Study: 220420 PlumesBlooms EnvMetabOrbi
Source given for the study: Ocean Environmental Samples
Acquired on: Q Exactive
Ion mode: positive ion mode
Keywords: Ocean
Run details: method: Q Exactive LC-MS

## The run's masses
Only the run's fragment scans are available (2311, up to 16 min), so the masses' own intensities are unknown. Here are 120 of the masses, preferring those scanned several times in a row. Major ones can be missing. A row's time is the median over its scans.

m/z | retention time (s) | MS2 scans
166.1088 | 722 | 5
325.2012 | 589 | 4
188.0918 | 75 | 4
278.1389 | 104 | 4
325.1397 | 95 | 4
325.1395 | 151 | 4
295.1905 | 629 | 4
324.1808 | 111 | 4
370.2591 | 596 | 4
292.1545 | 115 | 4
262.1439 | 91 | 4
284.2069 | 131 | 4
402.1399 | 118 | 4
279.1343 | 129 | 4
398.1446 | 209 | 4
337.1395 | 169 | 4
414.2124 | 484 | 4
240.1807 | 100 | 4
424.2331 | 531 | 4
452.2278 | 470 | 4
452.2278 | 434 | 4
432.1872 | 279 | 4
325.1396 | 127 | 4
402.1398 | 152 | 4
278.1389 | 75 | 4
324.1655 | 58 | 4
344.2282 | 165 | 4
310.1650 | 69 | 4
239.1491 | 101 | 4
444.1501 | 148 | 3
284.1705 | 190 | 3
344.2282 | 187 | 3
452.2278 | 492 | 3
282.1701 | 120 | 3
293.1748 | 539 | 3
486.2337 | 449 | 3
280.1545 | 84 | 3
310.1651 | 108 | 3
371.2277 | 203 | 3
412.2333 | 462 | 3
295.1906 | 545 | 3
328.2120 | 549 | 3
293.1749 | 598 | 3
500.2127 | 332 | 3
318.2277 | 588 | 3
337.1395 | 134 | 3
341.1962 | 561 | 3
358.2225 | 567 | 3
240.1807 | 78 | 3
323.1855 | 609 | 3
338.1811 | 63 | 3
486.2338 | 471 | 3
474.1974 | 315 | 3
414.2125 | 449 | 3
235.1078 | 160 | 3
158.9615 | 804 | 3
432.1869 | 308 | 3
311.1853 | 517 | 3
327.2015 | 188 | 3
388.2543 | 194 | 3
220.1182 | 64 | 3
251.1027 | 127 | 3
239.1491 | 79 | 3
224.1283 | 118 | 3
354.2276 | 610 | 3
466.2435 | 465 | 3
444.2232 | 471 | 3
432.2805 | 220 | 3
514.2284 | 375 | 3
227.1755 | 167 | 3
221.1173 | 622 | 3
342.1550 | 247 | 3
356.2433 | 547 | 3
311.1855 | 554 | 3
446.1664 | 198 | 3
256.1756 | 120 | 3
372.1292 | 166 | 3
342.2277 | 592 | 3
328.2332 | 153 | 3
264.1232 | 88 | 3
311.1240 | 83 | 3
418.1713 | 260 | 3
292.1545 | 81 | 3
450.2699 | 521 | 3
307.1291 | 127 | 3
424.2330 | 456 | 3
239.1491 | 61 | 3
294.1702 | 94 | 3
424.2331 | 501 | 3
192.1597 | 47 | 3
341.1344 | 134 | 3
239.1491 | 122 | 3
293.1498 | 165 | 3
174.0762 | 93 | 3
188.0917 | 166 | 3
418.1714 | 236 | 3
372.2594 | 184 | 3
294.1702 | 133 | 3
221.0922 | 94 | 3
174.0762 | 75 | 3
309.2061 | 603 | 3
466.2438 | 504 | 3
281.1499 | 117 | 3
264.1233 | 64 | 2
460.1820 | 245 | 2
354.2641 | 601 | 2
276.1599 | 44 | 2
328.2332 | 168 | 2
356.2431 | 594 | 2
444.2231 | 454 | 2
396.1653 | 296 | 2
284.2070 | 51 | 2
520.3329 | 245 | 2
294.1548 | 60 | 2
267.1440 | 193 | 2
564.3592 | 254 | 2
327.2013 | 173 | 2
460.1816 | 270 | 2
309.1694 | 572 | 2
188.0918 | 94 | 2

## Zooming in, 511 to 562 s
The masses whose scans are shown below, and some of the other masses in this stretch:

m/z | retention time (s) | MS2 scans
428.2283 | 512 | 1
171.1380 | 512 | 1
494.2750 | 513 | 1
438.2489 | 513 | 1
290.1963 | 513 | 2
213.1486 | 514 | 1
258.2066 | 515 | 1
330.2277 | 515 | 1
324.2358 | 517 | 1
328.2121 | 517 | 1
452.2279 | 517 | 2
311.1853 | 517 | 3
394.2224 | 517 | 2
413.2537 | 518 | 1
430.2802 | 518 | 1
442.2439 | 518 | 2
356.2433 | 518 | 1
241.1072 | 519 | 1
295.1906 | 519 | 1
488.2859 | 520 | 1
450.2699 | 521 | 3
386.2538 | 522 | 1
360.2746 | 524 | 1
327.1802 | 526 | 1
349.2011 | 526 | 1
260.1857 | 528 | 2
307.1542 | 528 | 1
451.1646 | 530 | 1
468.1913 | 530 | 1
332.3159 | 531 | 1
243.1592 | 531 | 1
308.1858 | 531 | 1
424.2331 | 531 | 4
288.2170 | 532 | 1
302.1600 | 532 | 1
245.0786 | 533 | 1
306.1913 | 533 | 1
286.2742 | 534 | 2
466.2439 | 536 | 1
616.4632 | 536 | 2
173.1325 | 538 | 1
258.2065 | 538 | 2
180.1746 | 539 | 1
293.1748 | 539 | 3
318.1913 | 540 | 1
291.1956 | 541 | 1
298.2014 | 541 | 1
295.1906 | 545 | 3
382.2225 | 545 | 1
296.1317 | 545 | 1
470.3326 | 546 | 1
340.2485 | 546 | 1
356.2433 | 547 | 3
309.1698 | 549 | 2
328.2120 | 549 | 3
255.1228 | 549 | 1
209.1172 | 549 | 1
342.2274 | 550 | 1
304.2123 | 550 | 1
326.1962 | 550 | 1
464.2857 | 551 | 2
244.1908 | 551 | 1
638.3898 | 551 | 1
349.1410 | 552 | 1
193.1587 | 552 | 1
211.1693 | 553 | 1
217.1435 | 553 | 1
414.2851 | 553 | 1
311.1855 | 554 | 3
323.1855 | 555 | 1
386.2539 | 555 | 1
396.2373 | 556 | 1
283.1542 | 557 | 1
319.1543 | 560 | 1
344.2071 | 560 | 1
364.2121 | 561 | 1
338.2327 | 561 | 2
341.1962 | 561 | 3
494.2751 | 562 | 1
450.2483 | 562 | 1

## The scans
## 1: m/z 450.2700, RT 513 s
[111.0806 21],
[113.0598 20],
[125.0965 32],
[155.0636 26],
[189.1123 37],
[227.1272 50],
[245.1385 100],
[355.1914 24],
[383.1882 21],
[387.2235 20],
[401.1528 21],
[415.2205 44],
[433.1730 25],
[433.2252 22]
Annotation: Tentative composition C21H40NO9+.
Peak formulas, by exact mass:
  m/z 111.0806 C7H11O+
  m/z 113.0598 C6H9O2+
  m/z 125.0965 C8H13O+
  m/z 189.1123 C9H17O4+
  m/z 227.1272 C12H19O4+
  m/z 245.1385 C12H21O5+

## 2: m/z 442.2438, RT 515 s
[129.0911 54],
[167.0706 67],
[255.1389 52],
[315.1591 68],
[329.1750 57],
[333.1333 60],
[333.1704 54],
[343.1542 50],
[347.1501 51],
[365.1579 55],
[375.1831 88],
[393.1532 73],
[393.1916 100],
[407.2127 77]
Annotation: Likely formula C22H32O8 ([M+NH4]+, ion C22H36NO8+).

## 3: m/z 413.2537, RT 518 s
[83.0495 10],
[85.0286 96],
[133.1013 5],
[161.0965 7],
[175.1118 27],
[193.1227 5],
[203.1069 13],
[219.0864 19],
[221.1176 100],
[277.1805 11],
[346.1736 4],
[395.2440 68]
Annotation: Tentative composition C22H37O7+.
Peak formulas, by exact mass:
  m/z 83.0495 C5H7O+
  m/z 85.0286 C4H5O2+
  m/z 133.1013 C10H13+
  m/z 161.0965 C11H13O+
  m/z 175.1118 C12H15O+
  m/z 193.1227 C12H17O2+
  m/z 203.1069 C13H15O2+
  m/z 219.0864 C9H15O6+
  m/z 221.1176 C13H17O3+
  m/z 277.1805 C17H25O3+
  m/z 395.2440 C22H35O6+

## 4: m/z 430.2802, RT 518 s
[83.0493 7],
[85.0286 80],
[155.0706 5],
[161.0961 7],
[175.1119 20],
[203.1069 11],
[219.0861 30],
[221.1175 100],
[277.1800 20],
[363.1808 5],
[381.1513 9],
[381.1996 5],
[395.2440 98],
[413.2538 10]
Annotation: Ion formula C22H40NO7+; adduct and structure open.
Peak formulas, by exact mass:
  m/z 83.0493 C5H7O+
  m/z 85.0286 C4H5O2+
  m/z 155.0706 C8H11O3+
  m/z 161.0961 C11H13O+
  m/z 175.1119 C12H15O+
  m/z 203.1069 C13H15O2+
  m/z 219.0861 C9H15O6+
  m/z 221.1175 C13H17O3+
  m/z 395.2440 C22H35O6+
  m/z 413.2538 C22H37O7+

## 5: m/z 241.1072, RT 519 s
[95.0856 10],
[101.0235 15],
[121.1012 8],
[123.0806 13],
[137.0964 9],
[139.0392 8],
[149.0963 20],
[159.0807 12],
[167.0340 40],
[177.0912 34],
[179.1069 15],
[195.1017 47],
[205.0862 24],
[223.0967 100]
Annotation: Likely formula C12H16O5 ([M+H]+, ion C12H17O5+).
Peak formulas, by exact mass:
  m/z 95.0856 C7H11+
  m/z 101.0235 C4H5O3+
  m/z 121.1012 C9H13+
  m/z 123.0806 C8H11O+
  m/z 137.0964 C9H13O+
  m/z 139.0392 C7H7O3+
  m/z 149.0963 C10H13O+
  m/z 159.0807 C11H11O+
  m/z 167.0340 C8H7O4+
  m/z 177.0912 C11H13O2+
  m/z 179.1069 C11H15O2+
  m/z 195.1017 C11H15O3+
  m/z 205.0862 C12H13O3+
  m/z 223.0967 C12H15O4+

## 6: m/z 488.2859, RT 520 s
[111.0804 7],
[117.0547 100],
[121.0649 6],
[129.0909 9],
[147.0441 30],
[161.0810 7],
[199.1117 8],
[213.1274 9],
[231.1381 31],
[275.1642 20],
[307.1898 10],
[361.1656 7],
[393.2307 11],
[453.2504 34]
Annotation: Likely formula C24H38O9 ([M+NH4]+, ion C24H42NO9+).
Peak formulas, by exact mass:
  m/z 111.0804 C7H11O+
  m/z 117.0547 C5H9O3+
  m/z 121.0649 C8H9O+
  m/z 129.0909 C7H13O2+
  m/z 147.0441 C9H7O2+
  m/z 161.0810 C7H13O4+
  m/z 199.1117 C14H15O+
  m/z 213.1274 C15H17O+
  m/z 231.1381 C15H19O2+
  m/z 307.1898 C18H27O4+

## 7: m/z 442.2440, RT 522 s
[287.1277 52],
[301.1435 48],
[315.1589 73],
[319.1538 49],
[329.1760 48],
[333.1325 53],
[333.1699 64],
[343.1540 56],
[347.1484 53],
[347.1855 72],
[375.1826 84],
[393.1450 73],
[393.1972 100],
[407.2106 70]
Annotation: Likely formula C22H32O8 ([M+NH4]+, ion C22H36NO8+).

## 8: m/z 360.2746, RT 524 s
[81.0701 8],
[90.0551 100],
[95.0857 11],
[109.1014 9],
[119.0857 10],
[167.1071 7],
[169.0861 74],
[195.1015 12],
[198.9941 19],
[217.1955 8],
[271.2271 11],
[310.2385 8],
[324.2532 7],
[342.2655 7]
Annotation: Likely formula C19H37NO5 ([M+H]+, ion C19H38NO5+).
Peak formulas, by exact mass:
  m/z 81.0701 C6H9+
  m/z 90.0551 C3H8NO2+
  m/z 95.0857 C7H11+
  m/z 109.1014 C8H13+
  m/z 119.0857 C9H11+
  m/z 167.1071 C10H15O2+
  m/z 169.0861 C9H13O3+
  m/z 195.1015 C11H15O3+
  m/z 217.1955 C16H25+
  m/z 271.2271 C16H31O3+
  m/z 310.2385 C18H32NO3+
  m/z 324.2532 C19H34NO3+

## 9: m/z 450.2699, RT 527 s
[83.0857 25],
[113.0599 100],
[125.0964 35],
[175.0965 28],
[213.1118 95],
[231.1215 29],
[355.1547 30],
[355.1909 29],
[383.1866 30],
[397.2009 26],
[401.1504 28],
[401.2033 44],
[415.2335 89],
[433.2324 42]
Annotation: Tentative composition C21H40NO9+.
Peak formulas, by exact mass:
  m/z 83.0857 C6H11+
  m/z 113.0599 C6H9O2+
  m/z 125.0964 C8H13O+
  m/z 175.0965 C8H15O4+
  m/z 213.1118 C11H17O4+
  m/z 415.2335 C21H35O8+

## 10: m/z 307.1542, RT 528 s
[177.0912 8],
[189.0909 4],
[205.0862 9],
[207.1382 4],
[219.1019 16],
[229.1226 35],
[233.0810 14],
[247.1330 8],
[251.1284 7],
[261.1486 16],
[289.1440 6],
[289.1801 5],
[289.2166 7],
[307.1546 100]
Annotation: Ion formula C17H23O5+; adduct and structure open.
Peak formulas, by exact mass:
  m/z 177.0912 C11H13O2+
  m/z 189.0909 C12H13O2+
  m/z 205.0862 C12H13O3+
  m/z 207.1382 C13H19O2+
  m/z 219.1019 C13H15O3+
  m/z 229.1226 C15H17O2+
  m/z 233.0810 C13H13O4+
  m/z 247.1330 C15H19O3+
  m/z 251.1284 C14H19O4+
  m/z 261.1486 C16H21O3+
  m/z 289.1440 C17H21O4+
  m/z 307.1546 C17H23O5+ precursor

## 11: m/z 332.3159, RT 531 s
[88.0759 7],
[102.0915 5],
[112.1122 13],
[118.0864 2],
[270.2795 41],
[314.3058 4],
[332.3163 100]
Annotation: Likely formula C19H41NO3 ([M+H]+, ion C19H42NO3+).
Ranked candidates for C19H41NO3 [M+H]+:
  CCCCCCCCCCCCCN(CCO)CCOCCO (in silico) (16%)
  none of these (84%)
Peak formulas, by exact mass:
  m/z 88.0759 C4H10NO+
  m/z 102.0915 C5H12NO+
  m/z 112.1122 C7H14N+
  m/z 118.0864 C5H12NO2+
  m/z 270.2795 C17H36NO+
  m/z 314.3058 C19H40NO2+
  m/z 332.3163 C19H42NO3+ precursor

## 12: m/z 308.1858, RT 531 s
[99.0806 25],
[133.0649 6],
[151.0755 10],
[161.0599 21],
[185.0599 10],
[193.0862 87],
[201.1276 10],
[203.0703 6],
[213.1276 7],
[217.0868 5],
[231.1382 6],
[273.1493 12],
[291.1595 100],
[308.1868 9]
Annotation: Likely formula C17H22O4 ([M+NH4]+, ion C17H26NO4+).
Peak formulas, by exact mass:
  m/z 99.0806 C6H11O+
  m/z 133.0649 C9H9O+
  m/z 151.0755 C9H11O2+
  m/z 161.0599 C10H9O2+
  m/z 193.0862 C11H13O3+
  m/z 201.1276 C14H17O+
  m/z 213.1276 C15H17O+
  m/z 231.1382 C15H19O2+
  m/z 273.1493 C17H21O3+
  m/z 291.1595 C17H23O4+
  m/z 308.1868 C17H26NO4+ precursor

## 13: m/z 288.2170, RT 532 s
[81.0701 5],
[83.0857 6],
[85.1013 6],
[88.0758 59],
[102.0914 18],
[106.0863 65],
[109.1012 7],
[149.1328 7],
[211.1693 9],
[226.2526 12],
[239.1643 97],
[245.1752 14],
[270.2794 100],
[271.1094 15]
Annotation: Tentative composition C15H30NO4+.
Peak formulas, by exact mass:
  m/z 81.0701 C6H9+
  m/z 83.0857 C6H11+
  m/z 85.1013 C6H13+
  m/z 88.0758 C4H10NO+
  m/z 102.0914 C5H12NO+
  m/z 106.0863 C4H12NO2+
  m/z 109.1012 C8H13+
  m/z 149.1328 C11H17+
  m/z 211.1693 C13H23O2+
  m/z 239.1643 C14H23O3+
  m/z 245.1752 C13H25O4+

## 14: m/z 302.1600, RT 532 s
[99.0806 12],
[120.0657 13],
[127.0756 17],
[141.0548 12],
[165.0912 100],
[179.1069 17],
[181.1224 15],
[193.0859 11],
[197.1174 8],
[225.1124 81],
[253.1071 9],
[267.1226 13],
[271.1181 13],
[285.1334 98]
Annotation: Likely formula C14H20O6 ([M+NH4]+, ion C14H24NO6+).
Peak formulas, by exact mass:
  m/z 99.0806 C6H11O+
  m/z 127.0756 C7H11O2+
  m/z 141.0548 C7H9O3+
  m/z 165.0912 C10H13O2+
  m/z 179.1069 C11H15O2+
  m/z 181.1224 C11H17O2+
  m/z 193.0859 C11H13O3+
  m/z 197.1174 C11H17O3+
  m/z 225.1124 C12H17O4+
  m/z 253.1071 C13H17O5+
  m/z 267.1226 C14H19O5+
  m/z 271.1181 C13H19O6+
  m/z 285.1334 C14H21O6+

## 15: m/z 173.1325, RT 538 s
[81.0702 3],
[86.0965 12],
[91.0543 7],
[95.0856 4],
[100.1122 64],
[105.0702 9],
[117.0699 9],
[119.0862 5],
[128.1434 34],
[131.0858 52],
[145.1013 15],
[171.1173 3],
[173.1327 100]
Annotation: Mass differences fit C2H4 to 145.1013, C3H6 to 131.0858, C4H8 to 117.0699, C5H8 to 105.0702. Small ions: 171.1173 C13H15+, 145.1013 C11H13+, 131.0858 C10H11+, 117.0699 C9H9+, 105.0702 C8H9+, 95.0856 C7H11+, 91.0543 C7H7+, 81.0702 C6H9+. No confident formula. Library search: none.

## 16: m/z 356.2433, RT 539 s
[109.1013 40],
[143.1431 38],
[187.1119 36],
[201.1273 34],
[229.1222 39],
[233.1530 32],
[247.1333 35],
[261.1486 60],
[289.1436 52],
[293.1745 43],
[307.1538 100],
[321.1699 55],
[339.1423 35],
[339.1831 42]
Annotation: Tentative composition C19H34NO5+.

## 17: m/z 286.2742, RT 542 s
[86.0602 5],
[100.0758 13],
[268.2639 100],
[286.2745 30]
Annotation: Likely formula C17H35NO2 ([M+H]+, ion C17H36NO2+).
Peak formulas, by exact mass:
  m/z 86.0602 C4H8NO+
  m/z 100.0758 C5H10NO+
  m/z 268.2639 C17H34NO+
  m/z 286.2745 C17H36NO2+ precursor

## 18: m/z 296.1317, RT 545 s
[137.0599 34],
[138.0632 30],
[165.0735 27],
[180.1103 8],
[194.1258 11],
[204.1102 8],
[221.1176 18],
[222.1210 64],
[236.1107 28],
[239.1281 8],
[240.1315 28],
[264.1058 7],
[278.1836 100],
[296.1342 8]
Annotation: Tentative composition C15H22NO3S+. A better scan would help confirm this. Some main peaks are unassigned, so the spectrum may be mixed.

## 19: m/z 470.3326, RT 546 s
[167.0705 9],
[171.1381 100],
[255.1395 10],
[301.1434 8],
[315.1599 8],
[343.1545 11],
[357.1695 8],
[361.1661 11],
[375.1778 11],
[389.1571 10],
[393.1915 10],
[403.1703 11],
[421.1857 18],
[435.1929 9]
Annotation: Small ions: 171.1381 C10H19O2+, 167.0705 C9H11O3+. No confident formula. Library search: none.

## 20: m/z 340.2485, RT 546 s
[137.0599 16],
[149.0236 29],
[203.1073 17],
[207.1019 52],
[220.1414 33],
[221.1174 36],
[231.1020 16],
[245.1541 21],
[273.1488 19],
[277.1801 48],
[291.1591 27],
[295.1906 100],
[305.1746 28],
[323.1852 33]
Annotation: Ion formula C19H34NO4+; adduct and structure open. Some main peaks are unassigned, so the spectrum may be mixed.

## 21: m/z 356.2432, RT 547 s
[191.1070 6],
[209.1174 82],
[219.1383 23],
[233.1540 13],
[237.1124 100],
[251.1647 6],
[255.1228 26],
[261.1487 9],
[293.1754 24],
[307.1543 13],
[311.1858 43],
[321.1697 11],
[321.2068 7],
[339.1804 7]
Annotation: Tentative composition C19H34NO5+.
Peak formulas, by exact mass:
  m/z 191.1070 C12H15O2+
  m/z 209.1174 C12H17O3+
  m/z 251.1647 C15H23O3+
  m/z 255.1228 C13H19O5+
  m/z 261.1487 C16H21O3+
  m/z 293.1754 C17H25O4+
  m/z 311.1858 C17H27O5+
  m/z 321.2068 C19H29O4+

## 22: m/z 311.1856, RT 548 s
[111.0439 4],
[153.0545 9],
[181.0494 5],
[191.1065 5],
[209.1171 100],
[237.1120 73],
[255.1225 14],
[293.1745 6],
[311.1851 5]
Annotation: Tentative composition C17H27O5+.
Peak formulas, by exact mass:
  m/z 111.0439 C6H7O2+
  m/z 153.0545 C8H9O3+
  m/z 181.0494 C9H9O4+
  m/z 191.1065 C12H15O2+
  m/z 209.1171 C12H17O3+
  m/z 237.1120 C13H17O4+
  m/z 255.1225 C13H19O5+
  m/z 293.1745 C17H25O4+
  m/z 311.1851 C17H27O5+ precursor

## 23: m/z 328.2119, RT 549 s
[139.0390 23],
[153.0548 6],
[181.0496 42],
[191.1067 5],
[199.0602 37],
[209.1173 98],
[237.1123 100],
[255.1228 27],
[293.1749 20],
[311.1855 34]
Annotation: Likely formula C17H26O5 ([M+NH4]+, ion C17H30NO5+).
Peak formulas, by exact mass:
  m/z 139.0390 C7H7O3+
  m/z 153.0548 C8H9O3+
  m/z 199.0602 C9H11O5+
  m/z 209.1173 C12H17O3+
  m/z 255.1228 C13H19O5+
  m/z 293.1749 C17H25O4+
  m/z 311.1855 C17H27O5+

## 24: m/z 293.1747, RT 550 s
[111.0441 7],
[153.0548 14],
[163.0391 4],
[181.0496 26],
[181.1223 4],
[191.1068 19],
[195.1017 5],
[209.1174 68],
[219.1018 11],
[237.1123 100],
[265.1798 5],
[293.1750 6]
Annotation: Ion formula C17H25O4+; adduct and structure open.
Peak formulas, by exact mass:
  m/z 111.0441 C6H7O2+
  m/z 153.0548 C8H9O3+
  m/z 163.0391 C9H7O3+
  m/z 181.0496 C9H9O4+
  m/z 181.1223 C11H17O2+
  m/z 191.1068 C12H15O2+
  m/z 195.1017 C11H15O3+
  m/z 209.1174 C12H17O3+
  m/z 219.1018 C13H15O3+
  m/z 237.1123 C13H17O4+
  m/z 265.1798 C16H25O3+
  m/z 293.1750 C17H25O4+ precursor

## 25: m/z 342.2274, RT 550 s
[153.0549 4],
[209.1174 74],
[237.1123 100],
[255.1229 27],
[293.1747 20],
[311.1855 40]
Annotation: Likely formula C18H28O5 ([M+NH4]+, ion C18H32NO5+).
Peak formulas, by exact mass:
  m/z 153.0549 C8H9O3+
  m/z 209.1174 C12H17O3+
  m/z 255.1229 C13H19O5+
  m/z 293.1747 C17H25O4+
  m/z 311.1855 C17H27O5+

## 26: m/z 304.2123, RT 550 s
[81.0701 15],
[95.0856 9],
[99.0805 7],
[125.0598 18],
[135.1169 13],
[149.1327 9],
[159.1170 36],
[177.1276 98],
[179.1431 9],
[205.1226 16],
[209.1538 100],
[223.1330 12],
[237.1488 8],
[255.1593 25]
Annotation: Ion formula C15H30NO5+; adduct and structure open.
Peak formulas, by exact mass:
  m/z 81.0701 C6H9+
  m/z 95.0856 C7H11+
  m/z 99.0805 C6H11O+
  m/z 125.0598 C7H9O2+
  m/z 135.1169 C10H15+
  m/z 149.1327 C11H17+
  m/z 159.1170 C12H15+
  m/z 177.1276 C12H17O+
  m/z 179.1431 C12H19O+
  m/z 205.1226 C13H17O2+
  m/z 209.1538 C13H21O2+
  m/z 223.1330 C13H19O3+
  m/z 237.1488 C14H21O3+
  m/z 255.1593 C14H23O4+

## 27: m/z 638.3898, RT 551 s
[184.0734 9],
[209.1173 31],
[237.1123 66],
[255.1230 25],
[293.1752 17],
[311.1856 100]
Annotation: Tentative composition C34H56NO10+. This ion alone may not settle the call.
Peak formulas, by exact mass:
  m/z 209.1173 C12H17O3+
  m/z 237.1123 C13H17O4+
  m/z 255.1230 C13H19O5+
  m/z 293.1752 C17H25O4+
  m/z 311.1856 C17H27O5+

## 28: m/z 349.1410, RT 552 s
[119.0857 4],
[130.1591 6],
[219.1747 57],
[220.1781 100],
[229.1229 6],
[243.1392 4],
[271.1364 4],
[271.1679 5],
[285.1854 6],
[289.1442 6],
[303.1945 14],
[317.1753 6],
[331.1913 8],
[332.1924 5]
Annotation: Comes out with scan 23, and together they fit one molecule, C17H26O5, as [M+NH4]+ there and [M+K]+ here. Without that clue: Tentative composition C17H21N2O6+. This spectrum alone may not be enough to confirm it. Some main peaks are unassigned, so the spectrum may be mixed.

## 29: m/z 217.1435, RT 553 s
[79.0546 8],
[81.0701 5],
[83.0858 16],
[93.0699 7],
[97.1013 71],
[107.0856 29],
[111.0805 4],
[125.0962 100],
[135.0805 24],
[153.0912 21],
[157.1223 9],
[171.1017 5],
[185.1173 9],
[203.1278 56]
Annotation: [M+H]+ of C11H20O4, probably Dimethyl azelate, COC(=O)CCCCCCCC(=O)OC.
Ranked candidates for C11H20O4 [M+H]+:
  Dimethyl azelate, COC(=O)CCCCCCCC(=O)OC (71%)
  10-Methoxy-10-oxodecanoic acid, COC(=O)CCCCCCCCC(=O)O (4%)
  none of these (25%)
Peak formulas, by exact mass:
  m/z 79.0546 C6H7+
  m/z 81.0701 C6H9+
  m/z 83.0858 C6H11+
  m/z 93.0699 C7H9+
  m/z 97.1013 C7H13+
  m/z 107.0856 C8H11+
  m/z 111.0805 C7H11O+
  m/z 125.0962 C8H13O+
  m/z 135.0805 C9H11O+
  m/z 153.0912 C9H13O2+
  m/z 157.1223 C9H17O2+
  m/z 171.1017 C9H15O3+
  m/z 185.1173 C10H17O3+
  m/z 203.1278 C10H19O4+

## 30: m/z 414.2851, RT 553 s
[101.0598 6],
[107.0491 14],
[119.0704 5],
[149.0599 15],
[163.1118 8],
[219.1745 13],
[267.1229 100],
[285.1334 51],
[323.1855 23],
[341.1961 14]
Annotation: Ion formula C22H40NO6+; adduct and structure open. Some main peaks are unassigned, so the spectrum may be mixed.

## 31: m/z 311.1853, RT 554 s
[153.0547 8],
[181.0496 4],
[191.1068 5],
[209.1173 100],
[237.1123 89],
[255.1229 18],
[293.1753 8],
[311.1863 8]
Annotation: Appears at about the same time as scan 23, and together they fit one molecule, C17H26O5, as [M+NH4]+ there and [M+H]+ here. That would make the ion C17H27O5+.
Peak formulas, by exact mass:
  m/z 153.0547 C8H9O3+
  m/z 181.0496 C9H9O4+
  m/z 191.1068 C12H15O2+
  m/z 209.1173 C12H17O3+
  m/z 237.1123 C13H17O4+
  m/z 255.1229 C13H19O5+
  m/z 293.1753 C17H25O4+
  m/z 311.1863 C17H27O5+ precursor

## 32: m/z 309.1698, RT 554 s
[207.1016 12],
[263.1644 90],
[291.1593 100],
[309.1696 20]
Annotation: Ion formula C17H25O5+; adduct and structure open.
Peak formulas, by exact mass:
  m/z 207.1016 C12H15O3+
  m/z 263.1644 C16H23O3+
  m/z 291.1593 C17H23O4+
  m/z 309.1696 C17H25O5+ precursor

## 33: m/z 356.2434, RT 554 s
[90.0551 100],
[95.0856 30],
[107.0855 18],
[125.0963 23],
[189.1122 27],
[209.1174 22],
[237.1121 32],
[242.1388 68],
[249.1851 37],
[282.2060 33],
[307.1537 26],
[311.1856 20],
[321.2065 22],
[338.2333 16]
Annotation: Ion formula C19H34NO5+; adduct and structure open.
Peak formulas, by exact mass:
  m/z 90.0551 C3H8NO2+
  m/z 95.0856 C7H11+
  m/z 107.0855 C8H11+
  m/z 125.0963 C8H13O+
  m/z 189.1122 C9H17O4+
  m/z 209.1174 C12H17O3+
  m/z 242.1388 C12H20NO4+
  m/z 249.1851 C16H25O2+
  m/z 282.2060 C16H28NO3+
  m/z 311.1856 C17H27O5+
  m/z 321.2065 C19H29O4+
  m/z 338.2333 C19H32NO4+

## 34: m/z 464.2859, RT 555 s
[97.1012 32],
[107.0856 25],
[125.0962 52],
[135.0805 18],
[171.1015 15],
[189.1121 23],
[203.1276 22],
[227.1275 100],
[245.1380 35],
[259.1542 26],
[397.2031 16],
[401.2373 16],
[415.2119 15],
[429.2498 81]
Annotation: Likely formula C22H38O9 ([M+NH4]+, ion C22H42NO9+).
Ranked candidates for C22H38O9 [M+NH4]+:
  COC(=O)CCCCCCCC(=O)OCC(O)COC(=O)CCCCCCCC(=O)O (in silico) (5%)
  COC(=O)CCCCCCCC(=O)OC(CO)COC(=O)CCCCCCCC(=O)O (in silico) (4%)
  COC(=O)CCCCCCCC(=O)OCC(CO)OC(=O)CCCCCCCC(=O)O (in silico) (4%)
  none of these (87%)
Peak formulas, by exact mass:
  m/z 97.1012 C7H13+
  m/z 107.0856 C8H11+
  m/z 125.0962 C8H13O+
  m/z 135.0805 C9H11O+
  m/z 171.1015 C9H15O3+
  m/z 189.1121 C9H17O4+
  m/z 203.1276 C10H19O4+
  m/z 227.1275 C12H19O4+
  m/z 245.1380 C12H21O5+
  m/z 259.1542 C13H23O5+
  m/z 429.2498 C22H37O8+

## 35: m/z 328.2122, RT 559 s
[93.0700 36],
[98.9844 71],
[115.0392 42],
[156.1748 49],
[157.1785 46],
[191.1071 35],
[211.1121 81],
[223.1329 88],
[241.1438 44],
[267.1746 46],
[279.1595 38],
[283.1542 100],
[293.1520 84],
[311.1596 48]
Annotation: Ion formula C17H30NO5+; adduct and structure open. A better scan would help confirm this.
Peak formulas, by exact mass:
  m/z 93.0700 C7H9+
  m/z 115.0392 C5H7O3+
  m/z 156.1748 C10H22N+
  m/z 211.1121 C15H15O+
  m/z 223.1329 C13H19O3+
  m/z 241.1438 C13H21O4+
  m/z 279.1595 C16H23O4+
  m/z 283.1542 C15H23O5+

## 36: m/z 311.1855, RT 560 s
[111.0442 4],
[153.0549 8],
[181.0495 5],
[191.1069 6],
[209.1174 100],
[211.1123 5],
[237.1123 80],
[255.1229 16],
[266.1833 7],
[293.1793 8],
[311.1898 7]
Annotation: Elutes with scan 23, and together they fit one molecule, C17H26O5, as [M+NH4]+ there and [M+H]+ here. So this ion is probably C17H27O5+.
Peak formulas, by exact mass:
  m/z 111.0442 C6H7O2+
  m/z 153.0549 C8H9O3+
  m/z 181.0495 C9H9O4+
  m/z 191.1069 C12H15O2+
  m/z 209.1174 C12H17O3+
  m/z 211.1123 C15H15O+
  m/z 237.1123 C13H17O4+
  m/z 255.1229 C13H19O5+

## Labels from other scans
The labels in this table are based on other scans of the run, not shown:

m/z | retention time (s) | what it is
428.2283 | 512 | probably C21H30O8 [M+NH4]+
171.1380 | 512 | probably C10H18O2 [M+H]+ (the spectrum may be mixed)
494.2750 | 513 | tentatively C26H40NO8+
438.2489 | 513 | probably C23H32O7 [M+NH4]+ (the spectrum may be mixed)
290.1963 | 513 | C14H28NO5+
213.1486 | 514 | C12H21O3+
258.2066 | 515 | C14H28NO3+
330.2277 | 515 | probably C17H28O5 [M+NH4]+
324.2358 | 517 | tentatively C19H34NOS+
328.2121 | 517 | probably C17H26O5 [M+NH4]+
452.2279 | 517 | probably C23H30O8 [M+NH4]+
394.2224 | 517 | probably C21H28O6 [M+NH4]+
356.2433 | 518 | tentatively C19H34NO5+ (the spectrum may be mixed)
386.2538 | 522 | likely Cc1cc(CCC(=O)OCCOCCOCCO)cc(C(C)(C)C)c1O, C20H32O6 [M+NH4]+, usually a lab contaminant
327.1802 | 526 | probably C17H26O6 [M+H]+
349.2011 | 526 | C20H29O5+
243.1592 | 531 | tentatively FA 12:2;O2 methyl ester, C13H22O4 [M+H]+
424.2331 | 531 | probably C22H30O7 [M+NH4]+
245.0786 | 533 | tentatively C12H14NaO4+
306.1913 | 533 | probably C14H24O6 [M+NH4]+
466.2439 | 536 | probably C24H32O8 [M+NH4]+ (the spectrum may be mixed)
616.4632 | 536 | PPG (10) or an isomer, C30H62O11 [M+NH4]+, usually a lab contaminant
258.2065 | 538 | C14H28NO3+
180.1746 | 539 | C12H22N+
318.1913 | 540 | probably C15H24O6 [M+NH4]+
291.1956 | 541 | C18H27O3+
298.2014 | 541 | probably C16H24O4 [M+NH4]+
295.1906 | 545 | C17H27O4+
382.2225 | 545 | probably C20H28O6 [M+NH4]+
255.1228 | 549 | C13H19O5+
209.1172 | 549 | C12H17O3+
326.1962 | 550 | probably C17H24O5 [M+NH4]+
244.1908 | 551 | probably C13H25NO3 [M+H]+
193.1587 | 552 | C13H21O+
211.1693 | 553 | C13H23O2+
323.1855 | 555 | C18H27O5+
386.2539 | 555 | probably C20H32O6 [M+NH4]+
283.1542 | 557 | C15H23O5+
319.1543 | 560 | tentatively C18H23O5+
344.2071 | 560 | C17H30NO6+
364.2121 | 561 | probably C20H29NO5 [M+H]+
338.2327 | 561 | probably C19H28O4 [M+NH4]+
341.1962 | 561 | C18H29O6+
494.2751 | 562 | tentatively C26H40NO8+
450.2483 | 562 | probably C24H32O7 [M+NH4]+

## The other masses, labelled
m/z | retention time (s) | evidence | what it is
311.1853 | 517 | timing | probably [M+H]+ of the molecule that gives 328.2121 (C17H26O5)
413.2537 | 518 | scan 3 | tentatively C22H37O7+
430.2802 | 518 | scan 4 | C22H40NO7+
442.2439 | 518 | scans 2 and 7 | probably C22H32O8 [M+NH4]+
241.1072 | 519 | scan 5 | probably C12H16O5 [M+H]+
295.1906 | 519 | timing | probably [M+H-H2O]+ of the molecule that gives 330.2277 (C17H28O5)
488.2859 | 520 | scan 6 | probably C24H38O9 [M+NH4]+
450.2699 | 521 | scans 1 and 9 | tentatively C21H40NO9+
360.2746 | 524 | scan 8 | probably C19H37NO5 [M+H]+
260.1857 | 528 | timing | probably [M+NH4]+ of the molecule that gives 243.1592 (tentatively FA 12:2;O2 methyl ester)
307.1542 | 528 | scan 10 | C17H23O5+
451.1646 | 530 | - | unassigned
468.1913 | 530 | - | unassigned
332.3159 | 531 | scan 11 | probably C19H41NO3 [M+H]+
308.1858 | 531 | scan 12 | probably C17H22O4 [M+NH4]+
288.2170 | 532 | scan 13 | tentatively C15H30NO4+
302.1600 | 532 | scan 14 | probably C14H20O6 [M+NH4]+
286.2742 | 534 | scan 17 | probably C17H35NO2 [M+H]+
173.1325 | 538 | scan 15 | unassigned
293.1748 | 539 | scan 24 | C17H25O4+
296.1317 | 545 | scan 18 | tentatively C15H22NO3S+ (the spectrum may be mixed)
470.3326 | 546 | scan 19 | unassigned
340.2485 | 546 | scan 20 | probably C19H34NO4+ (the spectrum may be mixed)
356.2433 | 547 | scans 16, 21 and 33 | tentatively C19H34NO5+
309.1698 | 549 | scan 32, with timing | probably [M+H]+ of the molecule that gives 326.1962 (C17H24O5)
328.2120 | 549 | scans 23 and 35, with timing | probably [M+NH4]+ of the molecule that gives 311.1855 (C17H26O5)
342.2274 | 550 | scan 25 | probably C18H28O5 [M+NH4]+
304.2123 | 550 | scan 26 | C15H30NO5+
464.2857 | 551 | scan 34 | probably C22H38O9 [M+NH4]+
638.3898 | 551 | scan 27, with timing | probably [2M+NH4]+ of the molecule that gives 311.1855 (C17H26O5)
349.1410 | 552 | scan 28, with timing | tentatively C17H21N2O6+ (the spectrum may be mixed), though it may just be [M+K]+ of the molecule that gives 311.1855 (C17H26O5)
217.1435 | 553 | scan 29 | likely Dimethyl azelate, C11H20O4 [M+H]+
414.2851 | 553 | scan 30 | probably C22H40NO6+ (the spectrum may be mixed)
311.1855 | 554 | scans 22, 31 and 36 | probably C17H26O5 [M+H]+
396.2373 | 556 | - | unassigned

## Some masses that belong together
- At 515 s, 2 masses probably come from one molecule, C17H28O5: 330.2277 [M+NH4]+ and 295.1906 [M+H-H2O]+.
- At 517 s, 2 masses probably come from one molecule, C17H26O5: 328.2121 [M+NH4]+ and 311.1853 [M+H]+.
- At 531 s, 2 masses probably come from one molecule, tentatively FA 12:2;O2 methyl ester (C13H22O4): 243.1592 [M+H]+ and 260.1857 [M+NH4]+.
- At 550 s, 2 masses probably come from one molecule, C17H24O5: 326.1962 [M+NH4]+ and 309.1698 [M+H]+.
- At 554 s, 3 masses probably come from one molecule, C17H26O5: 311.1855 [M+H]+, 328.2120 [M+NH4]+ and 638.3898 [2M+NH4]+.